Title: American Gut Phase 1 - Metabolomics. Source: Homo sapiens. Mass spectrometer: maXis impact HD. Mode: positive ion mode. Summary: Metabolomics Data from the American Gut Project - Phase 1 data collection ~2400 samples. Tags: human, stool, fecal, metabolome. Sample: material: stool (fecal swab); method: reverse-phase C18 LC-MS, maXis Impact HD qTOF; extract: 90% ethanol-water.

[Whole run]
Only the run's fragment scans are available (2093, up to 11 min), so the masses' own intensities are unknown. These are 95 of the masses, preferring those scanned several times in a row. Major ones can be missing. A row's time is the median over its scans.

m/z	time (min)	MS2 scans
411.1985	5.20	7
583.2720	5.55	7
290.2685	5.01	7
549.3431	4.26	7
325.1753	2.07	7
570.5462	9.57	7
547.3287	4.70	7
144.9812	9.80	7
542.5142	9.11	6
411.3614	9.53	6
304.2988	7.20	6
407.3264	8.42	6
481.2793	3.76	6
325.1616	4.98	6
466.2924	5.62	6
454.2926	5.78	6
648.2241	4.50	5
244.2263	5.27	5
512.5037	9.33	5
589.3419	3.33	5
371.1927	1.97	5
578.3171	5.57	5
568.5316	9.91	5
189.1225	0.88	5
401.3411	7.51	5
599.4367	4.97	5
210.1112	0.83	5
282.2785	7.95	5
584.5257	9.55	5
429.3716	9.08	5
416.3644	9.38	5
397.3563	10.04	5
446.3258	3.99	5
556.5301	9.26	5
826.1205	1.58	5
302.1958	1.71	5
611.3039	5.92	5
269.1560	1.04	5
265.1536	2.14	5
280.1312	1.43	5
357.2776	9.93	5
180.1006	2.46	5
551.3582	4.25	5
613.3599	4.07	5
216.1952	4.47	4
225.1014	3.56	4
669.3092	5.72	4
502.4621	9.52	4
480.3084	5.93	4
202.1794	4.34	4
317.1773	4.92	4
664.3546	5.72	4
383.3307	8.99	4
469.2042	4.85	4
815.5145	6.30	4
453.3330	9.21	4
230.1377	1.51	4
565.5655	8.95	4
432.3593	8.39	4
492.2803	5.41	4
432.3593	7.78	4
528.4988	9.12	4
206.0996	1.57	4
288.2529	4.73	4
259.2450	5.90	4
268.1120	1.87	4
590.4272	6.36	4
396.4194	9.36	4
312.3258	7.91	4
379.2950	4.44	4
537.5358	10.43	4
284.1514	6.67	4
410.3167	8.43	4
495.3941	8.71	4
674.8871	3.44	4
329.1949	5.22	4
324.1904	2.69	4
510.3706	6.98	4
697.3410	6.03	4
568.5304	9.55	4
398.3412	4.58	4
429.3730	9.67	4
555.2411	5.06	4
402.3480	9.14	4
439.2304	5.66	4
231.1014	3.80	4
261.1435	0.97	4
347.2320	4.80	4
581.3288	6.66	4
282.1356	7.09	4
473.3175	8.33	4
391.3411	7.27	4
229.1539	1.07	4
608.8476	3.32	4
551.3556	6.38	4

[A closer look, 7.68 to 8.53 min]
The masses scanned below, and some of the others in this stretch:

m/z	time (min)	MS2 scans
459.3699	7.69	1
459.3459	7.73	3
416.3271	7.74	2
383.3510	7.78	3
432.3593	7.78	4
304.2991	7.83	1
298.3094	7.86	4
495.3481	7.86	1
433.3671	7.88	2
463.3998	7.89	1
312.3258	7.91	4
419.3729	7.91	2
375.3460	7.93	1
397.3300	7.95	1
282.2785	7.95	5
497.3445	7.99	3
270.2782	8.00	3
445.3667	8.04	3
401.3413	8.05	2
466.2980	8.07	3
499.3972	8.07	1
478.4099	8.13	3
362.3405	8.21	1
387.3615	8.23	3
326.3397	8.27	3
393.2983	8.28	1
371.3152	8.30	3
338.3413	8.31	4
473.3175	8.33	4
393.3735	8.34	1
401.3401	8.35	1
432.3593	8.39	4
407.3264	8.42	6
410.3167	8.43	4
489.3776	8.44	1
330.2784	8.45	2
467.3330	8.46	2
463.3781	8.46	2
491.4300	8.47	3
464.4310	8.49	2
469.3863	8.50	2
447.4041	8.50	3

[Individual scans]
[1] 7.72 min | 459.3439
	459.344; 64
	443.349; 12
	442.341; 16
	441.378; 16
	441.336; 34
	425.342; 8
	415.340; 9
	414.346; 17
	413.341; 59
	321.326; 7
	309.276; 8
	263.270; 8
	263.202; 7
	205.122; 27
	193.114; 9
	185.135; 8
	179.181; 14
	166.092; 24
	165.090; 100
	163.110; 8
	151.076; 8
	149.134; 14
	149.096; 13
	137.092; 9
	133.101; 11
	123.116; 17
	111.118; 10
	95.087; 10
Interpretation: Tentative composition C29H47O4+.
Peak formulas, by exact mass: 459.344 = C29H47O4+ precursor | 441.336 = C29H45O3+ (H2O lost) | 413.341 = C28H45O2+ (CH2O2 lost) | 309.276 = C20H37O2+ (C9H10O2 lost) | 263.270 = C19H35+ (C10H12O4 lost) | 205.122 = C13H17O2+ | 165.090 = C10H13O2+ | 163.110 = C11H15O+ | 149.096 = C10H13O+ | 133.101 = C10H13+ | 123.116 = C9H15+

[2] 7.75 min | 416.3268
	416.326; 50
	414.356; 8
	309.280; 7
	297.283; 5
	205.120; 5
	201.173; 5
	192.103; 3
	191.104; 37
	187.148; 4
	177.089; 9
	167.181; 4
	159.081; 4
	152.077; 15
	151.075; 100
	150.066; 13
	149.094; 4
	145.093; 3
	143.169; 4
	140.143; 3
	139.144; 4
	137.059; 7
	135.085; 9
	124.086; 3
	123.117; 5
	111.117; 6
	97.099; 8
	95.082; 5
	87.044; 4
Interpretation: Fragments with one fitting formula: 123.117 C9H15+, 111.117 C8H15+. Candidate ion formulas, none certain: C25H42N3O2+ 0.15.

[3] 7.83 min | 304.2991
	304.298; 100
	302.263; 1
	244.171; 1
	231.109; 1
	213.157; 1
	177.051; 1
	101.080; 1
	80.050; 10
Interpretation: Ion formula C21H38N+; adduct and structure open. Likely class: Pyridines and derivatives.
Peak formulas, by exact mass: 304.298 = C21H38N+ precursor | 80.050 = C5H6N+

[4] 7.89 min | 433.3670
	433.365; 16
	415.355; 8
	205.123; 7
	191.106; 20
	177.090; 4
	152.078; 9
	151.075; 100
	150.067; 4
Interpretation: Ion C28H49O3+, likely [M+H]+ of C28H48O3; structure open. Likely class: Prenol lipids.
Peak formulas, by exact mass: 433.365 = C28H49O3+ precursor | 415.355 = C28H47O2+ (H2O lost) | 191.106 = C12H15O2+ | 177.090 = C11H13O2+ | 151.075 = C9H11O2+

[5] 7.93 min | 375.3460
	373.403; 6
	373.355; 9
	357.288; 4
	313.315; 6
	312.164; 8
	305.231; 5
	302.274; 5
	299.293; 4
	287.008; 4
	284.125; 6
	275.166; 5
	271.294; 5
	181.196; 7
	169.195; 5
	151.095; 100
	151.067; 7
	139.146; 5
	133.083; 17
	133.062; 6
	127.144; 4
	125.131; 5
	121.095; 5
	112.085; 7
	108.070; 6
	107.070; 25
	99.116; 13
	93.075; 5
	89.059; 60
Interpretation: Ion C22H47O4+, likely [M+H]+ of C22H46O4; structure open. Likely class: Organooxygen compounds.
Structure candidates for C22H46O4 [M+H]+, most likely first: 2-[2-(2-hexadecoxyethoxy)ethoxy]ethanol, CCCCCCCCCCCCCCCCOCCOCCOCCO, p=40% | 2-(3-hexadecoxy-2-methoxypropoxy)ethanol, CCCCCCCCCCCCCCCCOCC(COCCO)OC, p=4% | 2-[2-(2-hexadecan-6-yloxyethoxy)ethoxy]ethanol, CCCCCCCCCCC(CCCCC)OCCOCCOCCO, p=3% | 2-[2-(2-hexadecan-5-yloxyethoxy)ethoxy]ethanol, CCCCCCCCCCCC(CCCC)OCCOCCOCCO, p=3% | other, p=50%
Peak formulas, by exact mass: 299.293 = C19H39O2+ (C3H8O2 lost) | 169.195 = C12H25+ | 151.095 = C6H15O4+ | 139.146 = C10H19+ | 125.131 = C9H17+ | 107.070 = C4H11O3+ | 99.116 = C7H15+

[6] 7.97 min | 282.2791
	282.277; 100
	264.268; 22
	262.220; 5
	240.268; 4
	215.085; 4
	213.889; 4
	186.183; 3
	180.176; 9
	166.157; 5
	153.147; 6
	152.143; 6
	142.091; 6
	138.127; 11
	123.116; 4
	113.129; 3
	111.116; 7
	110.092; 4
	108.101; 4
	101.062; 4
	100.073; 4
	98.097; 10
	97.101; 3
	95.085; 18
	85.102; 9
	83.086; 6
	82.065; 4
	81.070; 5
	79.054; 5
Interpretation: Ion formula C18H36NO+; adduct and structure open.
Peak formulas, by exact mass: 282.277 = C18H36NO+ precursor | 264.268 = C18H34N+ (H2O lost) | 240.268 = C16H34N+ (C2H2O lost) | 186.183 = C11H24NO+ (C7H12 lost) | 166.157 = C11H20N+ (C7H16O lost) | 152.143 = C10H18N+ (C8H18O lost) | 138.127 = C9H16N+ (C9H20O lost) | 123.116 = C9H15+ (C9H21NO lost) | 111.116 = C8H15+ (C10H21NO lost) | 98.097 = C6H12N+ (C12H24O lost) | 97.101 = C7H13+ (C11H23NO lost) | 95.085 = C7H11+ (C11H25NO lost) | 85.102 = C6H13+ (C12H23NO lost) | 83.086 = C6H11+ (C12H25NO lost) | 82.065 = C5H8N+ | 81.070 = C6H9+ | 79.054 = C6H7+

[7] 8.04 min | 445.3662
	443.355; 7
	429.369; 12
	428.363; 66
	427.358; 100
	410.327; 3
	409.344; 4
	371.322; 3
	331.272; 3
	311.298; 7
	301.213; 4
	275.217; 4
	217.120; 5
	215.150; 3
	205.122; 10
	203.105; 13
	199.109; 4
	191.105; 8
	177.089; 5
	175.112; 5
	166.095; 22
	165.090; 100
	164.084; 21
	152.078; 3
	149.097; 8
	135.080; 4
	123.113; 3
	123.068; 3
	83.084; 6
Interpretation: Ion formula C29H49O3+; adduct and structure open. Likely class: Prenol lipids.
Peak formulas, by exact mass: 427.358 = C29H47O2+ (H2O lost) | 409.344 = C29H45O+ (2 H2O lost) | 301.213 = C20H29O2+ (C9H20O lost) | 217.120 = C14H17O2+ | 205.122 = C13H17O2+ | 203.105 = C13H15O2+ | 191.105 = C12H15O2+ | 177.089 = C11H13O2+ | 175.112 = C12H15O+ | 165.090 = C10H13O2+ | 149.097 = C10H13O+ | 135.080 = C9H11O+ | 83.084 = C6H11+

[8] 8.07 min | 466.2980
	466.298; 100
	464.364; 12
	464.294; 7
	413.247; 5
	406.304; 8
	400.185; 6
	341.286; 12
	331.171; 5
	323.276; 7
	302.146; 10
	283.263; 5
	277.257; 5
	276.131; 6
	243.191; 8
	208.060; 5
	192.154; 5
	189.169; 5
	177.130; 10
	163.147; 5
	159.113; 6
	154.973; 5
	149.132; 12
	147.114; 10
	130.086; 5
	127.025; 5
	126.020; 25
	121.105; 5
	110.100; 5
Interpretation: Ion formula C26H44NO4S+; adduct and structure open.
Peak formulas, by exact mass: 466.298 = C26H44NO4S+ precursor | 413.247 = C26H37O2S+ (2 H2O + NH3 lost) | 341.286 = C21H41OS+ (C5H3NO3 lost) | 323.276 = C21H39S+ (C5H5NO4 lost) | 283.263 = C18H35O2+ (C8H9NO2S lost) | 208.060 = C10H10NO4+ | 177.130 = C9H21OS+ | 163.147 = C12H19+ | 149.132 = C11H17+ | 130.086 = C6H12NO2+ | 126.020 = C2H8NO3S+

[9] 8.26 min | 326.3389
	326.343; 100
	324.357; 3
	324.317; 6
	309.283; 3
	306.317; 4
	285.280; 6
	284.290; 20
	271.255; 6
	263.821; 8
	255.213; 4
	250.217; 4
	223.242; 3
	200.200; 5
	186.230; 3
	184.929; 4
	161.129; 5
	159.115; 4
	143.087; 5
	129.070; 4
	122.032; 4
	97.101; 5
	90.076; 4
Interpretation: Tentative composition C21H44NO+. A better scan would help confirm this.

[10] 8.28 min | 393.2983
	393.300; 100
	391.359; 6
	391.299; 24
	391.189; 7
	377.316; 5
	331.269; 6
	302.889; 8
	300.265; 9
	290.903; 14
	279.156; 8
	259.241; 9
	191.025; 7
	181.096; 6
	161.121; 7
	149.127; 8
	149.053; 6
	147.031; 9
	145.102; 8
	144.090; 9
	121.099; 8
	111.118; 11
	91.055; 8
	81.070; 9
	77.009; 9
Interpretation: Tentative composition C24H41O4+. A better scan would help confirm this.

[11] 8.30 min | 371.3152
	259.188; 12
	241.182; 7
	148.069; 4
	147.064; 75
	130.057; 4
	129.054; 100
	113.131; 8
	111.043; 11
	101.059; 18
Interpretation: [M+H]+ of Di(2-ethylhexyl) adipate (C22H42O4); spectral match. CCCCC(CC)COC(=O)CCCCC(=O)OCC(CC)CCCC Stereochemistry is not determined. Compound class: Fatty Acyls.
Peak formulas, by exact mass: 259.188 = C14H27O4+ (piece *OC(=O)CCCCC(=O)OCC(CC)CCCC) | 147.064 = C6H11O4+ | 129.054 = C6H9O3+ | 111.043 = C6H7O2+ | 101.059 = C5H9O2+

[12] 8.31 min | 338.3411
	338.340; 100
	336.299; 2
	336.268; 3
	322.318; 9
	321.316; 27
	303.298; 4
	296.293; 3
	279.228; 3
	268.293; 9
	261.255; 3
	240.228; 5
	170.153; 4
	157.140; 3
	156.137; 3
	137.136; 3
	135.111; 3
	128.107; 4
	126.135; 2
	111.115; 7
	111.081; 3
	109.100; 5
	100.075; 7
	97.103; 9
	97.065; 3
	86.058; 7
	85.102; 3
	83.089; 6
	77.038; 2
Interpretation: Probably FA 22:1 amide, C22H43NO, as [M+H]+.
Peak formulas, by exact mass: 338.340 = C22H44NO+ precursor | 321.316 = C22H41O+ (NH3 lost) | 296.293 = C19H38NO+ (C3H6 lost) | 261.255 = C19H33+ | 170.153 = C10H20NO+ (C12H24 lost) | 156.137 = C9H18NO+ (C13H26 lost) | 128.107 = C7H14NO+ | 111.081 = C7H11O+ | 109.100 = C8H13+ | 100.075 = C5H10NO+ | 97.065 = C6H9O+ | 86.058 = C4H8NO+ | 85.102 = C6H13+ | 77.038 = C6H5+

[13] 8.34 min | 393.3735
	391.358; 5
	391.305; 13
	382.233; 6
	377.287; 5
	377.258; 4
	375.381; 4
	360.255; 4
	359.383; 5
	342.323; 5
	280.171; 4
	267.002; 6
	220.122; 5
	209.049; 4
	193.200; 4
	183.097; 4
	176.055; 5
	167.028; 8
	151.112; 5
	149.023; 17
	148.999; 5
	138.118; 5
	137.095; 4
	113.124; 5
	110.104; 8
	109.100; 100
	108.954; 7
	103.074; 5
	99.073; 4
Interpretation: Tentative composition C26H49O2+. A better scan would help confirm this.
Peak formulas, by exact mass: 151.112 = C10H15O+ | 137.095 = C9H13O+ | 109.100 = C8H13+ | 103.074 = C5H11O2+

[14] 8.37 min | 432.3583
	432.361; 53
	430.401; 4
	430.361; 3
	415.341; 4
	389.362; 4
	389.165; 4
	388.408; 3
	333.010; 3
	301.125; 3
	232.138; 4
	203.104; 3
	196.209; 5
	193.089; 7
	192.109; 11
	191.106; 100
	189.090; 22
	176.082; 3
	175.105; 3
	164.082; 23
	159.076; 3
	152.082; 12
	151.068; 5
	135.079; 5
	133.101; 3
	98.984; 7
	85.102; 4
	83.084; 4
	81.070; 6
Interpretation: Fragments with one fitting formula: 81.070 C6H9+. Candidate ion formulas, none certain: C26H46N3O2+ 0.30.

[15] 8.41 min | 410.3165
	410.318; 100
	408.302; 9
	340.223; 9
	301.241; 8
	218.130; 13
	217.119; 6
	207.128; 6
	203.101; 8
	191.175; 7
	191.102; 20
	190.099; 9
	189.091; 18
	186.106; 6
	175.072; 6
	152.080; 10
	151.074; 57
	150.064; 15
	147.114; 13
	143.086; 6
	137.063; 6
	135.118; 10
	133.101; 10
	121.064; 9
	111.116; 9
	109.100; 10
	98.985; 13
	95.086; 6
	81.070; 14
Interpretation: Fragments with one fitting formula: 133.101 C10H13+, 111.116 C8H15+, 95.086 C7H11+, 81.070 C6H9+.

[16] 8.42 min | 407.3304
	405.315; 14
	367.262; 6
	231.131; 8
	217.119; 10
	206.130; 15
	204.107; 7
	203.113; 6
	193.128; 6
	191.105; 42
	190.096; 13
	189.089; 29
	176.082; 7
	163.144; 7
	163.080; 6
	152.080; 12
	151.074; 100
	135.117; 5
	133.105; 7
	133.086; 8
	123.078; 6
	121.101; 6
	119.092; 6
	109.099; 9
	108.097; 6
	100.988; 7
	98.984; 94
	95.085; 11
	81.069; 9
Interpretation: Tentative composition C22H48O4P+. A better scan would help confirm this.

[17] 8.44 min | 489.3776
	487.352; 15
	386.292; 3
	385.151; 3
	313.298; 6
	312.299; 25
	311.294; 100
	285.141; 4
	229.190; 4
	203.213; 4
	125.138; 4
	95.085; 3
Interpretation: Ion C27H53O7+, likely [M+H]+ of C27H52O7; structure open.
Structure candidates for C27H52O7 [M+H]+, most likely first: CCCCCCCCCCCCCCCCCC(=O)OCCOCCOCCOCCC(=O)O, p=23% | CCCCCCCCCCCCCCCCCC(=O)OCCOCCOCCOCC(=O)OC, p=4% | other, p=73%
Peak formulas, by exact mass: 311.294 = C20H39O2+ (C7H14O5 lost)

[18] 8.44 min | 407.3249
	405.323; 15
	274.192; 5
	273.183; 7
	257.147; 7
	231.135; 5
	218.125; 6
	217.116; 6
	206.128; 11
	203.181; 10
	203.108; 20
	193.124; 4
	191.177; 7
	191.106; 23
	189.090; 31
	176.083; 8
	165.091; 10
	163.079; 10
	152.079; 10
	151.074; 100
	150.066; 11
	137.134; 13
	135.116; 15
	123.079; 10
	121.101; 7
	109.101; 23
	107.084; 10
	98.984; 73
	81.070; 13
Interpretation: Tentative composition C22H48O4P+. A better scan would help confirm this.

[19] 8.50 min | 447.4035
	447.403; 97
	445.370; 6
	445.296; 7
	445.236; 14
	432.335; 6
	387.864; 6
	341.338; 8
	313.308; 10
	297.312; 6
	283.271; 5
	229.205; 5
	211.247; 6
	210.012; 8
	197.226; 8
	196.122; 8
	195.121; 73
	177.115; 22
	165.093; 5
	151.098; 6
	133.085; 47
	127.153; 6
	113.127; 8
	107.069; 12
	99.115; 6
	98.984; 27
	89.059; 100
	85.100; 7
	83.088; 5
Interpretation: Ion C26H55O5+, likely [M+H]+ of C26H54O5; structure open.
Structure candidates for C26H54O5 [M+H]+, most likely first: 2-[2-[2-(2-octadecoxyethoxy)ethoxy]ethoxy]ethanol, CCCCCCCCCCCCCCCCCCOCCOCCOCCOCCO, p=49% | other, p=51%
Peak formulas, by exact mass: 447.403 = C26H55O5+ precursor | 341.338 = C22H45O2+ (C4H10O3 lost) | 313.308 = C20H41O2+ (C6H14O3 lost) | 297.312 = C20H41O+ (C6H14O4 lost) | 197.226 = C14H29+ | 195.121 = C8H19O5+ | 107.069 = C4H11O3+ | 99.115 = C7H15+ | 85.100 = C6H13+

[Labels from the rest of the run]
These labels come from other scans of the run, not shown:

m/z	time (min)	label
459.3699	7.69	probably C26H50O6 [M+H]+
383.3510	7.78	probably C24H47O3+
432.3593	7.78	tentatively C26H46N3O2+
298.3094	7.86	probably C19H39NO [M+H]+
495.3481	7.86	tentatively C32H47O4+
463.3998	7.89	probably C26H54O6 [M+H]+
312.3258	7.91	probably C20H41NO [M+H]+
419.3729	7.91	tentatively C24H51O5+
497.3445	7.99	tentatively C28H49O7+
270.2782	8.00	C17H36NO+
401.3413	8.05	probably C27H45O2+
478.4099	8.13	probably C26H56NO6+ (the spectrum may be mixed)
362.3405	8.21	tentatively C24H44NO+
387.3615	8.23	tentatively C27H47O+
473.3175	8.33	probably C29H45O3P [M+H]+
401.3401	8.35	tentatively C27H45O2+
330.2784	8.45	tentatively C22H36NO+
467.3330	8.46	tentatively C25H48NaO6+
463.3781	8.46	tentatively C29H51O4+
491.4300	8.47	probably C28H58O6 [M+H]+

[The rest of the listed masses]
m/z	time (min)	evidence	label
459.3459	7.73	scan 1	tentatively C29H47O4+
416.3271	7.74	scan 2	unlabelled
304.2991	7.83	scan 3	C21H38N+
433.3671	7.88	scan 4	probably C28H48O3 [M+H]+
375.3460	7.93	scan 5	probably C22H46O4 [M+H]+
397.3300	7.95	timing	probably [M+Na]+ of the molecule that gives 375.3460 (C22H46O4)
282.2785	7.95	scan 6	C18H36NO+
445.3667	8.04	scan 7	C29H49O3+
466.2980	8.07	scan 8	C26H44NO4S+
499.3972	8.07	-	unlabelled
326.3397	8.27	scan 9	tentatively C21H44NO+
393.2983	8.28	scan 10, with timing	tentatively C24H41O4+, though it may just be [M+Na]+ of the molecule that gives 371.3152 (putatively Di(2-ethylhexyl) adipate), usually a lab contaminant
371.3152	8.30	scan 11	putatively Di(2-ethylhexyl) adipate, C22H42O4 [M+H]+, usually a lab contaminant
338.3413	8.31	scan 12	likely FA 22:1 amide, C22H43NO [M+H]+, usually a lab contaminant
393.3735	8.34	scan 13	tentatively C26H49O2+
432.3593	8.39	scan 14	unlabelled
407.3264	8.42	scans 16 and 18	tentatively C22H48O4P+
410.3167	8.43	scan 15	unlabelled
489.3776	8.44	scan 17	probably C27H52O7 [M+H]+
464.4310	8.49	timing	probably [M+NH4]+ of the molecule that gives 447.4041 (C26H54O5)
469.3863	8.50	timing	probably [M+Na]+ of the molecule that gives 447.4041 (C26H54O5)
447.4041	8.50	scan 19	probably C26H54O5 [M+H]+

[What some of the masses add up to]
- At 7.93 min, 2 masses probably come from one molecule, C22H46O4: 375.3460 [M+H]+ and 397.3300 [M+Na]+.
- At 8.50 min, 3 masses probably come from one molecule, C26H54O5: 447.4041 [M+H]+, 469.3863 [M+Na]+ and 464.4310 [M+NH4]+.